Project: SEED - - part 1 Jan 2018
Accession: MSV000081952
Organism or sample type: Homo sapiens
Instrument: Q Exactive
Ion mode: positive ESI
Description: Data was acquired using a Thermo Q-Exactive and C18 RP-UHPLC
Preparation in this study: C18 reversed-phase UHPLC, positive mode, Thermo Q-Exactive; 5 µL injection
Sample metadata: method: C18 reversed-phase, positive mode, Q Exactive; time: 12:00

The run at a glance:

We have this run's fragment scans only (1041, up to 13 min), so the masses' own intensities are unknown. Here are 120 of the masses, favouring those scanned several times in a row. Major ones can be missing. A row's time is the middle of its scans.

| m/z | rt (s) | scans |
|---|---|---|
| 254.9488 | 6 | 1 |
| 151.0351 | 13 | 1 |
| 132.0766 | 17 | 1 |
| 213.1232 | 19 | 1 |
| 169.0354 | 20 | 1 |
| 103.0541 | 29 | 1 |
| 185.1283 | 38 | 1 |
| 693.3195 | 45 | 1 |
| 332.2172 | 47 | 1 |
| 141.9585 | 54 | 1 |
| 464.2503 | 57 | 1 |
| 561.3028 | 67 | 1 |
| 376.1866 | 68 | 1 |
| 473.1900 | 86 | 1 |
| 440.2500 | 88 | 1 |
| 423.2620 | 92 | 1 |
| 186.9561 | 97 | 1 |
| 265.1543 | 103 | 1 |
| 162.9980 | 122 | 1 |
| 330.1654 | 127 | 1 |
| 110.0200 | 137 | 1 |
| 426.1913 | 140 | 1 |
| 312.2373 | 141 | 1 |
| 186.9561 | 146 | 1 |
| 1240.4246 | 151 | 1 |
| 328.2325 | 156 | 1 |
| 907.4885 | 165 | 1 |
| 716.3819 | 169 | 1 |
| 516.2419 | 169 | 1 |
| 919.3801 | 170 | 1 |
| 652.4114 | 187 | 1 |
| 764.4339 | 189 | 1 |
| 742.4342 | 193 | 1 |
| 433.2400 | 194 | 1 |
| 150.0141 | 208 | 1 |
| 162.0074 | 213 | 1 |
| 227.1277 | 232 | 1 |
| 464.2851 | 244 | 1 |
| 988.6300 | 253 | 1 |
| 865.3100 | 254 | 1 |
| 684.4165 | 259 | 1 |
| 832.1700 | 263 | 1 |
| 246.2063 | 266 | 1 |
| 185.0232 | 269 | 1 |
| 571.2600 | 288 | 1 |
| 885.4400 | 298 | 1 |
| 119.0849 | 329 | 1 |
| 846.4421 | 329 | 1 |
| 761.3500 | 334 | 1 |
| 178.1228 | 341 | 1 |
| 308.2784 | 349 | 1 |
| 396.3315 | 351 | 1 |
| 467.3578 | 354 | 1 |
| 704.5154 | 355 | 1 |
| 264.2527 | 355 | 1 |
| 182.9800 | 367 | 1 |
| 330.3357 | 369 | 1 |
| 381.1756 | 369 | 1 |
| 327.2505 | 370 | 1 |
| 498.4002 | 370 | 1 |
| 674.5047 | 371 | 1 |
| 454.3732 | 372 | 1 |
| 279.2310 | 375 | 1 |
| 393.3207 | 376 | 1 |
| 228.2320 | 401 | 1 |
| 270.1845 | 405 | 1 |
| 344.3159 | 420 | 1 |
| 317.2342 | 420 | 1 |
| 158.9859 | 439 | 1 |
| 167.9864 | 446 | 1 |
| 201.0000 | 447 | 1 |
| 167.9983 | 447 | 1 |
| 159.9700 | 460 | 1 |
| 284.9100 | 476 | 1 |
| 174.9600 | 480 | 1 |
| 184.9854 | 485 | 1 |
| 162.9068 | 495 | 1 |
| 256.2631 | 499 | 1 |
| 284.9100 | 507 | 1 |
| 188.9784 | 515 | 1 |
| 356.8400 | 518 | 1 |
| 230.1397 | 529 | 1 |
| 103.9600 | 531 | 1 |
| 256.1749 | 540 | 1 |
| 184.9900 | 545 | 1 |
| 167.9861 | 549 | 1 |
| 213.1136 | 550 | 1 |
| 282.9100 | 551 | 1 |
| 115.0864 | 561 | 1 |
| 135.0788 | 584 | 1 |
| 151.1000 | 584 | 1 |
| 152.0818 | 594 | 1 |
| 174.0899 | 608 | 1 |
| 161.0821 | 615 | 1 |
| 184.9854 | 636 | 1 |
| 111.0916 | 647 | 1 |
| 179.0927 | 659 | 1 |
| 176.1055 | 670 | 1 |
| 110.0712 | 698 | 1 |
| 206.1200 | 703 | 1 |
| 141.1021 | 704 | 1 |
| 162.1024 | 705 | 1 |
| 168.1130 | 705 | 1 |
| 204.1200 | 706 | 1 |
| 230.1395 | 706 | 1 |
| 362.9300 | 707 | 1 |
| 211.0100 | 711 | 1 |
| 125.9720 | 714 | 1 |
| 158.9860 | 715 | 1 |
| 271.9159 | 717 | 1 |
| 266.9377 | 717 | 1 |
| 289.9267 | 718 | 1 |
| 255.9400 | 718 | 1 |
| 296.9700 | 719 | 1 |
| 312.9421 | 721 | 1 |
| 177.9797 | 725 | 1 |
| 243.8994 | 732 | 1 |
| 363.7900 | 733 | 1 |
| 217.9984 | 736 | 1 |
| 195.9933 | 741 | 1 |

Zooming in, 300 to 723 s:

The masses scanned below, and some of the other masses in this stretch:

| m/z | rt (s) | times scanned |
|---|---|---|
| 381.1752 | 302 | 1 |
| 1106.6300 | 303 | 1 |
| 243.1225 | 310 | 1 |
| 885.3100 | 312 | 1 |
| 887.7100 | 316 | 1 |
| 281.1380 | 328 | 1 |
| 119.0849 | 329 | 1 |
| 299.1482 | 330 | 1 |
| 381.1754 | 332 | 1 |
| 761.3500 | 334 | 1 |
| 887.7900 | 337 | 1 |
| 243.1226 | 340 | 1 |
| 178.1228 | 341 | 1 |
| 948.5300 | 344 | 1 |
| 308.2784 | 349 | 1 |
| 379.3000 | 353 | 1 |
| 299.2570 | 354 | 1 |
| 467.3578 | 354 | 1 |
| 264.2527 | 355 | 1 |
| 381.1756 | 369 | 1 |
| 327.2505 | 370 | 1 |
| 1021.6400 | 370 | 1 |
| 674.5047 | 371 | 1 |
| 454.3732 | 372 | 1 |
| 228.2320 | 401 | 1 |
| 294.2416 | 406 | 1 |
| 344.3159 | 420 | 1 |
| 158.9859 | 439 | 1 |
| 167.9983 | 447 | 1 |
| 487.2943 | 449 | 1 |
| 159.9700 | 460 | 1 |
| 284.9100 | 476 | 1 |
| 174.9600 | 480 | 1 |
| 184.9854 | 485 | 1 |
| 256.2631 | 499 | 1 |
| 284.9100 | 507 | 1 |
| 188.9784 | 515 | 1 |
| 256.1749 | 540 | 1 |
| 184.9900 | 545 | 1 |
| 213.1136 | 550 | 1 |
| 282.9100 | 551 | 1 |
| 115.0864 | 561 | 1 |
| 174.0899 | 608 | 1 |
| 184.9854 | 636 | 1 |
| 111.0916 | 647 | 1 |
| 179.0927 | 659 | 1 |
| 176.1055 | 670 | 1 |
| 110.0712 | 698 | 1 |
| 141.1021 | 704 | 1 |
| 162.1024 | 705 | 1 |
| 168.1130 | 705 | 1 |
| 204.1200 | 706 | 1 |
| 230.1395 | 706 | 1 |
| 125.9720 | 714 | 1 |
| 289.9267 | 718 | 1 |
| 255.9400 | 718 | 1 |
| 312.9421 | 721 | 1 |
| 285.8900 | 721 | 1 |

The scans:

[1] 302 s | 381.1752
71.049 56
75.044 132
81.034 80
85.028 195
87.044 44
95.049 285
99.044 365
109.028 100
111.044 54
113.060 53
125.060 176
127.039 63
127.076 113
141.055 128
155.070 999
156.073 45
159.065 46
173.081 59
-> Composition C16H29O10+; not identified further.
Peaks:
- 173.081 = C8H13O4+
- 159.065 = C7H11O4+
- 155.070 = C8H11O3+
- 141.055 = C7H9O3+
- 127.076 = C7H11O2+
- 127.039 = C6H7O3+
- 125.060 = C7H9O2+
- 113.060 = C6H9O2+
- 111.044 = C6H7O2+
- 109.028 = C6H5O2+
- 99.044 = C5H7O2+
- 95.049 = C6H7O+
- 87.044 = C4H7O2+
- 85.028 = C4H5O2+
- 81.034 = C5H5O+
- 75.044 = C3H7O2+
- 71.049 = C4H7O+

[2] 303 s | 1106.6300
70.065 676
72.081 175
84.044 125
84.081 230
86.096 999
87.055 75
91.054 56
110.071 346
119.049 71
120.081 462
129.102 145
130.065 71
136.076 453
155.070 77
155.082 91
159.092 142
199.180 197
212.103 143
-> Low-mass fragments fit 159.092 C10H11N2+, 155.082 C7H11N2O2+, 155.070 C8H11O3+, 136.076 C8H10NO+, 130.065 C9H8N+, 129.102 C6H13N2O+, 120.081 C8H10N+, 110.071 C5H8N3+, 91.054 C7H7+, 87.055 C3H7N2O+, 86.096 C5H12N+, 84.081 C5H10N+, 84.044 C4H6NO+, 72.081 C4H10N+, 70.065 C4H8N+. Commonly read as 136.076 (tyrosine immonium), 120.081 (phenylalanine immonium), 110.071 (histidine immonium), though other structures fit.

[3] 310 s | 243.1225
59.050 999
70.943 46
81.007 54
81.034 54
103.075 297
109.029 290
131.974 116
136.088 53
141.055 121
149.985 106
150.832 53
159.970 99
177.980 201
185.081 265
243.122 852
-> Composition C12H19O5+; not identified further.
Peaks:
- 243.122 = precursor
- 185.081 = C9H13O4+
- 141.055 = C7H9O3+
- 109.029 = C6H5O2+
- 103.075 = C5H11O2+
- 81.034 = C5H5O+
- 59.050 = C3H7O+

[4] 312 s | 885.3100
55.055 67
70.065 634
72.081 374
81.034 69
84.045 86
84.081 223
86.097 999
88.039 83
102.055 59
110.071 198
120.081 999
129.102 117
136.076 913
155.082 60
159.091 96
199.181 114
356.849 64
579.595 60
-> Low-mass fragments fit 159.091 C10H11N2+, 155.082 C7H11N2O2+, 136.076 C8H10NO+, 129.102 C6H13N2O+, 120.081 C8H10N+, 110.071 C5H8N3+, 102.055 C4H8NO2+, 88.039 C3H6NO2+, 86.097 C5H12N+, 84.081 C5H10N+, 84.045 C4H6NO+, 81.034 C5H5O+, 72.081 C4H10N+, 70.065 C4H8N+, 55.055 C4H7+. Commonly read as 136.076 (tyrosine immonium), 120.081 (phenylalanine immonium), 110.071 (histidine immonium), though other structures fit.

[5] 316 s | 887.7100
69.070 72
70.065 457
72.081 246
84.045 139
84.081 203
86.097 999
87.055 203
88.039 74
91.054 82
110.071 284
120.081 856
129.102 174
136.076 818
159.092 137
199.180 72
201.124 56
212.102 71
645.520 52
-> Low-mass fragments fit 136.076 C8H10NO+, 129.102 C6H13N2O+, 120.081 C8H10N+, 110.071 C5H8N3+, 91.054 C7H7+, 88.039 C3H6NO2+, 87.055 C3H7N2O+, 86.097 C5H12N+, 84.081 C5H10N+, 84.045 C4H6NO+, 72.081 C4H10N+, 70.065 C4H8N+, 69.070 C5H9+. Commonly read as 136.076 (tyrosine immonium), 120.081 (phenylalanine immonium), 110.071 (histidine immonium), though other structures fit.

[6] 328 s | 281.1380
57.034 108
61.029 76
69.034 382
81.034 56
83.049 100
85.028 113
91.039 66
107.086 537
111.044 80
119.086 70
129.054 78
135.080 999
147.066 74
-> Composition C15H21O5+; not identified further.
Structure candidates for C15H22O6 [M+H-H2O]+, most likely first:
- Cc1ccc(C2OC(CO)C(O)C(C(O)CO)O2)cc1C 27%
- Cc1ccc(C2OCC(O)C(C(O)C(O)CO)O2)cc1C 9%
- Cc1ccc(C2OCC(O)C(C(O)C(O)CO)O2)c(C)c1 7%
- other 57%
Peaks:
- 147.066 = C6H11O4+
- 135.080 = C9H11O+
- 129.054 = C6H9O3+
- 119.086 = C9H11+
- 111.044 = C6H7O2+
- 107.086 = C8H11+
- 91.039 = C3H7O3+
- 85.028 = C4H5O2+
- 83.049 = C5H7O+
- 81.034 = C5H5O+
- 69.034 = C4H5O+
- 61.029 = C2H5O2+
- 57.034 = C3H5O+

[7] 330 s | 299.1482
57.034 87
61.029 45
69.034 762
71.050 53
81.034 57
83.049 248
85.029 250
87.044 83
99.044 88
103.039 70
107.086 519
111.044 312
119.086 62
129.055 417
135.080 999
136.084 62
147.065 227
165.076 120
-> C15H23O6+; most likely C15H22O6 as [M+H]+. No structure assigned.
Structure candidates for C15H22O6 [M+H]+, most likely first:
- Cc1ccc(C2OCC(O)C(C(O)C(O)CO)O2)cc1C 14%
- Cc1ccc(C2OC(CO)C(O)C(C(O)CO)O2)cc1C 11%
- Cc1ccc(C2OCC(O)C(C(O)C(O)CO)O2)c(C)c1 5%
- other 70%
Peaks:
- 165.076 = C6H13O5+
- 147.065 = C6H11O4+
- 135.080 = C9H11O+
- 129.055 = C6H9O3+
- 119.086 = C9H11+
- 111.044 = C6H7O2+
- 107.086 = C8H11+
- 103.039 = C4H7O3+
- 99.044 = C5H7O2+
- 87.044 = C4H7O2+
- 85.029 = C4H5O2+
- 83.049 = C5H7O+
- 81.034 = C5H5O+
- 71.050 = C4H7O+
- 69.034 = C4H5O+
- 61.029 = C2H5O2+
- 57.034 = C3H5O+

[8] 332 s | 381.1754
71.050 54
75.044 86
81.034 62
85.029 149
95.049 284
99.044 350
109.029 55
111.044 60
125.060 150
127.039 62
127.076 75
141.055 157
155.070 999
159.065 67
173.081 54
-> Composition C16H29O10+; not identified further.
Peaks:
- 173.081 = C8H13O4+
- 159.065 = C7H11O4+
- 155.070 = C8H11O3+
- 141.055 = C7H9O3+
- 127.076 = C7H11O2+
- 127.039 = C6H7O3+
- 125.060 = C7H9O2+
- 111.044 = C6H7O2+
- 109.029 = C6H5O2+
- 99.044 = C5H7O2+
- 95.049 = C6H7O+
- 85.029 = C4H5O2+
- 81.034 = C5H5O+
- 75.044 = C3H7O2+
- 71.050 = C4H7O+

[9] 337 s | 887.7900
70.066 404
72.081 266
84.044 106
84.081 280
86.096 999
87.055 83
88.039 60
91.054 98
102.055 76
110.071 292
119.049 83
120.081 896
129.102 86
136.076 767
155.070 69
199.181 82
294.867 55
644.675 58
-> Low-mass fragments fit 155.070 C8H11O3+, 136.076 C8H10NO+, 129.102 C6H13N2O+, 120.081 C8H10N+, 110.071 C5H8N3+, 102.055 C4H8NO2+, 91.054 C7H7+, 88.039 C3H6NO2+, 87.055 C3H7N2O+, 86.096 C5H12N+, 84.081 C5H10N+, 84.044 C4H6NO+, 72.081 C4H10N+, 70.066 C4H8N+. Commonly read as 136.076 (tyrosine immonium), 120.081 (phenylalanine immonium), 110.071 (histidine immonium), though other structures fit.

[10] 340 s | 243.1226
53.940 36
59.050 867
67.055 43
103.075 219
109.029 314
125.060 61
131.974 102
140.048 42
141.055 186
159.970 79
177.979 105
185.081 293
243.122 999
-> Composition C12H19O5+; not identified further.
Peaks:
- 243.122 = precursor
- 185.081 = C9H13O4+
- 141.055 = C7H9O3+
- 125.060 = C7H9O2+
- 109.029 = C6H5O2+
- 103.075 = C5H11O2+
- 67.055 = C5H7+
- 59.050 = C3H7O+

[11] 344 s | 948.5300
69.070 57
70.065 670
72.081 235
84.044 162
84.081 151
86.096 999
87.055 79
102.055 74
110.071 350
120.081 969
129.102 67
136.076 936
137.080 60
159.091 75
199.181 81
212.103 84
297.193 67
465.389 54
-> Low-mass fragments fit 159.091 C10H11N2+, 136.076 C8H10NO+, 129.102 C6H13N2O+, 120.081 C8H10N+, 110.071 C5H8N3+, 102.055 C4H8NO2+, 87.055 C3H7N2O+, 86.096 C5H12N+, 84.081 C5H10N+, 84.044 C4H6NO+, 72.081 C4H10N+, 70.065 C4H8N+, 69.070 C5H9+. Commonly read as 136.076 (tyrosine immonium), 120.081 (phenylalanine immonium), 110.071 (histidine immonium), though other structures fit.

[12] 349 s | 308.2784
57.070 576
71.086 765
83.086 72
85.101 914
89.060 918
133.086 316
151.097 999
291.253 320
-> C16H38NO4+; most likely C16H34O4 as [M+NH4]+. No structure assigned. Class: Organooxygen compounds.
Structure candidates for C16H34O4 [M+NH4]+, most likely first:
- 2-[2-(2-decoxyethoxy)ethoxy]ethanol, CCCCCCCCCCOCCOCCOCCO 49%
- 2-[2-[2-(8-methylnonoxy)ethoxy]ethoxy]ethanol, CC(C)CCCCCCCOCCOCCOCCO 14%
- 2-[2-[2-(3-methylnonoxy)ethoxy]ethoxy]ethanol, CCCCCCC(C)CCOCCOCCOCCO 6%
- 2-[2-[2-(7-methylnonoxy)ethoxy]ethoxy]ethanol, CCC(C)CCCCCCOCCOCCOCCO 4%
- other 27%
Peaks:
- 291.253 = C16H35O4+
- 151.097 = C6H15O4+
- 85.101 = C6H13+
- 83.086 = C6H11+
- 71.086 = C5H11+
- 57.070 = C4H9+

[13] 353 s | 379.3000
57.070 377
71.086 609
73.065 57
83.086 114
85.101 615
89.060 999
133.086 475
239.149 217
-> Low-mass fragments fit 133.086 C6H13O3+, 89.060 C4H9O2+, 85.101 C6H13+, 83.086 C6H11+, 73.065 C4H9O+, 71.086 C5H11+, 57.070 C4H9+. Commonly read as 133.086 (polyethylene glycol unit), 89.060 (polyethylene glycol unit), though other structures fit.

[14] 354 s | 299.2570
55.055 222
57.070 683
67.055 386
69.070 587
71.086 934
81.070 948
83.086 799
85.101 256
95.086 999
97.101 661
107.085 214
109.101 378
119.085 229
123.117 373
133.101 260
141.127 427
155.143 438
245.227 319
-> C18H35O3+; most likely C18H34O3 as [M+H]+. No structure assigned. Class: Fatty Acyls.
Structure candidates for C18H34O3 [M+H]+, most likely first:
- 9-Oxooctadecanoic acid, CCCCCCCCCC(=O)CCCCCCCC(=O)O 46%
- 10-Oxooctadecanoic acid, CCCCCCCCC(=O)CCCCCCCCC(=O)O 5%
- FA 18:1+1O, CCCCCCCCC1OC1CCCCCCCC(=O)O 4%
- other 45%
Peaks:
- 245.227 = C18H29+
- 155.143 = C10H19O+
- 141.127 = C9H17O+
- 133.101 = C10H13+
- 123.117 = C9H15+
- 119.085 = C9H11+
- 109.101 = C8H13+
- 107.085 = C8H11+
- 97.101 = C7H13+
- 95.086 = C7H11+
- 85.101 = C6H13+
- 83.086 = C6H11+
- 81.070 = C6H9+
- 71.086 = C5H11+
- 69.070 = C5H9+
- 67.055 = C5H7+
- 57.070 = C4H9+
- 55.055 = C4H7+

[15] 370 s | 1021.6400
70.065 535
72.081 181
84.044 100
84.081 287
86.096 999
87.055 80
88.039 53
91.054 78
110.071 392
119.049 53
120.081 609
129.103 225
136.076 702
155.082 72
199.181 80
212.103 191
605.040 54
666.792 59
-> Low-mass fragments fit 155.082 C7H11N2O2+, 136.076 C8H10NO+, 129.103 C6H13N2O+, 120.081 C8H10N+, 110.071 C5H8N3+, 91.054 C7H7+, 88.039 C3H6NO2+, 87.055 C3H7N2O+, 86.096 C5H12N+, 84.081 C5H10N+, 84.044 C4H6NO+, 72.081 C4H10N+, 70.065 C4H8N+. Commonly read as 136.076 (tyrosine immonium), 120.081 (phenylalanine immonium), 110.071 (histidine immonium), though other structures fit.

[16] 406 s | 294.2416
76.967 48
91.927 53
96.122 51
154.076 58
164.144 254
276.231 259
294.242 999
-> Best ion formula, uncertain: C18H32NO2+. A better scan would help confirm this.
Structure candidates for C18H31NO2 [M+H]+, most likely first:
- CC(=CCC(C)C=C1CN2CCCC2C(C)(O)C1)C(C)O 14%
- other 86%
Peaks:
- 294.242 = precursor
- 276.231 = C18H30NO+
- 164.144 = C11H18N+

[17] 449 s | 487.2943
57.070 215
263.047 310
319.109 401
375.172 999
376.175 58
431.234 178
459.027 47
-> Tentatively CC(C)(C)c1cc2c(c(C(C)(C)C)c1)OP(=O)(O)Oc1c(cc(C(C)(C)C)cc1C(C)(C)C)C2 (C29H43O4P, [M+H]+). Class: Organic phosphoric acids and derivatives.
Structure candidates for C29H43O4P [M+H]+, most likely first:
- CC(C)(C)c1cc2c(c(C(C)(C)C)c1)OP(=O)(O)Oc1c(cc(C(C)(C)C)cc1C(C)(C)C)C2 53%
- CC(C)(C)c1ccc2c(C(C)(C)C)c1Cc1c(C(C)(C)C)ccc(c1C(C)(C)C)OP(=O)(O)O2 4%
- COP1(=O)Oc2c(cc(C(C)(C)C)cc2C(C)(C)C)-c2cc(C(C)(C)C)cc(C(C)(C)C)c2O1 4%
- CC(C)(C)c1cc2c(c(C(C)(C)C)c1)Cc1c(cc(C(C)(C)C)cc1C(C)(C)C)OP(=O)(O)O2 4%
- other 35%
Peaks:
- 431.234 = C25H36O4P+
- 375.172 = C21H28O4P+
- 319.109 = C17H20O4P+
- 263.047 = C13H12O4P+
- 57.070 = C4H9+

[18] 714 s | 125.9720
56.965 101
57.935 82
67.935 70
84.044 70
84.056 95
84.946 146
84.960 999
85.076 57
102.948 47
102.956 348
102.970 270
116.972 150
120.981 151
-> Reads as inorganic or metal-containing ion.

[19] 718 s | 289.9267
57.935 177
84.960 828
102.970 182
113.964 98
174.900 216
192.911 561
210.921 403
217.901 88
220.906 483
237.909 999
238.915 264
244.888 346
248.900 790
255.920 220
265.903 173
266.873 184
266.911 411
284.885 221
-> Reads as inorganic or metal-containing ion.

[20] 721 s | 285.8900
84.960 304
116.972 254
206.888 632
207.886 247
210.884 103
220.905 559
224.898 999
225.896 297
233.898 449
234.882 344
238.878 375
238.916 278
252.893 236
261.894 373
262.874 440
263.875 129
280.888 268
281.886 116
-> Reads as inorganic or metal-containing ion.

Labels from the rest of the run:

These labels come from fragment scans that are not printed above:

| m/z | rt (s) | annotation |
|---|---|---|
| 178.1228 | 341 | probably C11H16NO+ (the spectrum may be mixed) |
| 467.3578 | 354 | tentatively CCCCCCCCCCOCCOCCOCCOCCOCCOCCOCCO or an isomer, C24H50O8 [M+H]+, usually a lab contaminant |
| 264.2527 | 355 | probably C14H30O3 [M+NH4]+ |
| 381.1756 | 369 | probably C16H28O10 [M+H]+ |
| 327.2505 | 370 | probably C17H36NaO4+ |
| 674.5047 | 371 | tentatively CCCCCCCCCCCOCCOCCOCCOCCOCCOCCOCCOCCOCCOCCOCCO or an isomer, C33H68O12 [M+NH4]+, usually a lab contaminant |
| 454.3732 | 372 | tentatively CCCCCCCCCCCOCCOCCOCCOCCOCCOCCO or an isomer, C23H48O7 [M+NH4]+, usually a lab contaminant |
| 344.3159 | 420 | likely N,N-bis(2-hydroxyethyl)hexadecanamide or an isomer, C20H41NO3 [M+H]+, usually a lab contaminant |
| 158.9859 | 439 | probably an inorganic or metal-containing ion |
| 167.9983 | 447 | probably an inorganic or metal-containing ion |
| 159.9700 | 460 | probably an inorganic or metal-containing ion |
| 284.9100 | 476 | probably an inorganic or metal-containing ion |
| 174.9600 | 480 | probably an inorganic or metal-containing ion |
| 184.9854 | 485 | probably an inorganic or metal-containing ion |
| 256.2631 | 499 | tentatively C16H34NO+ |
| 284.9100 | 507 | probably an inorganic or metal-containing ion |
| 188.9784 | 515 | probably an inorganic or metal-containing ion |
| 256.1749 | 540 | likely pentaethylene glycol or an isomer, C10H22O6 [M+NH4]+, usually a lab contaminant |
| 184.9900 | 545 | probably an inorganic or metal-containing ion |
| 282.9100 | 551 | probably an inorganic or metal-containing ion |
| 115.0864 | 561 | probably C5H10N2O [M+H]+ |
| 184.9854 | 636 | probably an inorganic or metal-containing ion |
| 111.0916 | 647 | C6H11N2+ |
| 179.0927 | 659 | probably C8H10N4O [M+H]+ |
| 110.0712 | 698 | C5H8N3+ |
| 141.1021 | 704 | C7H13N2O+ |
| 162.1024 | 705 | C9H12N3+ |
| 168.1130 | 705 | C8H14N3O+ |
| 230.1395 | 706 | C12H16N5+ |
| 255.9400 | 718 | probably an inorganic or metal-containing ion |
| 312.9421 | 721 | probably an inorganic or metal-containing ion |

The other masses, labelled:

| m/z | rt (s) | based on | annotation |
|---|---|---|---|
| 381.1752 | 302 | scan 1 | C16H29O10+ |
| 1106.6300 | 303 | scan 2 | no label |
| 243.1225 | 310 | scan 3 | C12H19O5+ |
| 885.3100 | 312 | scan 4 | no label |
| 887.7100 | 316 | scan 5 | no label |
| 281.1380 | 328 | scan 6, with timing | probably [M+H-H2O]+ of the molecule that gives 299.1482 (C15H22O6) |
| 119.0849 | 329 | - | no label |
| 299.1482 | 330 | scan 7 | probably C15H22O6 [M+H]+ |
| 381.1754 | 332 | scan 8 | C16H29O10+ |
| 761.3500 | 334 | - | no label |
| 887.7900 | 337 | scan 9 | no label |
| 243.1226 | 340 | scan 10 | C12H19O5+ |
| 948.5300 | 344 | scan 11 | no label |
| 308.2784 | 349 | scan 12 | probably C16H34O4 [M+NH4]+ |
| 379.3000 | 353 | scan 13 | no label |
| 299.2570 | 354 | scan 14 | probably C18H34O3 [M+H]+ |
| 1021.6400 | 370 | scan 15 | no label |
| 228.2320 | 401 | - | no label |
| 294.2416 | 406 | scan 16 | tentatively C18H32NO2+ |
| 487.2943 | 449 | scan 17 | tentatively CC(C)(C)c1cc2c(c(C(C)(C)C)c1)OP(=O)(O)Oc1c(cc(C(C)(C)C)cc1C(C)(C)C)C2, C29H43O4P [M+H]+, usually a lab contaminant |
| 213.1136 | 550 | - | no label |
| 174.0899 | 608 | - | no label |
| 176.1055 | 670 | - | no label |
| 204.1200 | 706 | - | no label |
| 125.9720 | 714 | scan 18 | probably an inorganic or metal-containing ion |
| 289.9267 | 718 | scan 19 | probably an inorganic or metal-containing ion |
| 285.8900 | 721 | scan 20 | probably an inorganic or metal-containing ion |

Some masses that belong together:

- At 330 s, 2 masses probably come from one molecule, C15H22O6: 299.1482 [M+H]+ and 281.1380 [M+H-H2O]+.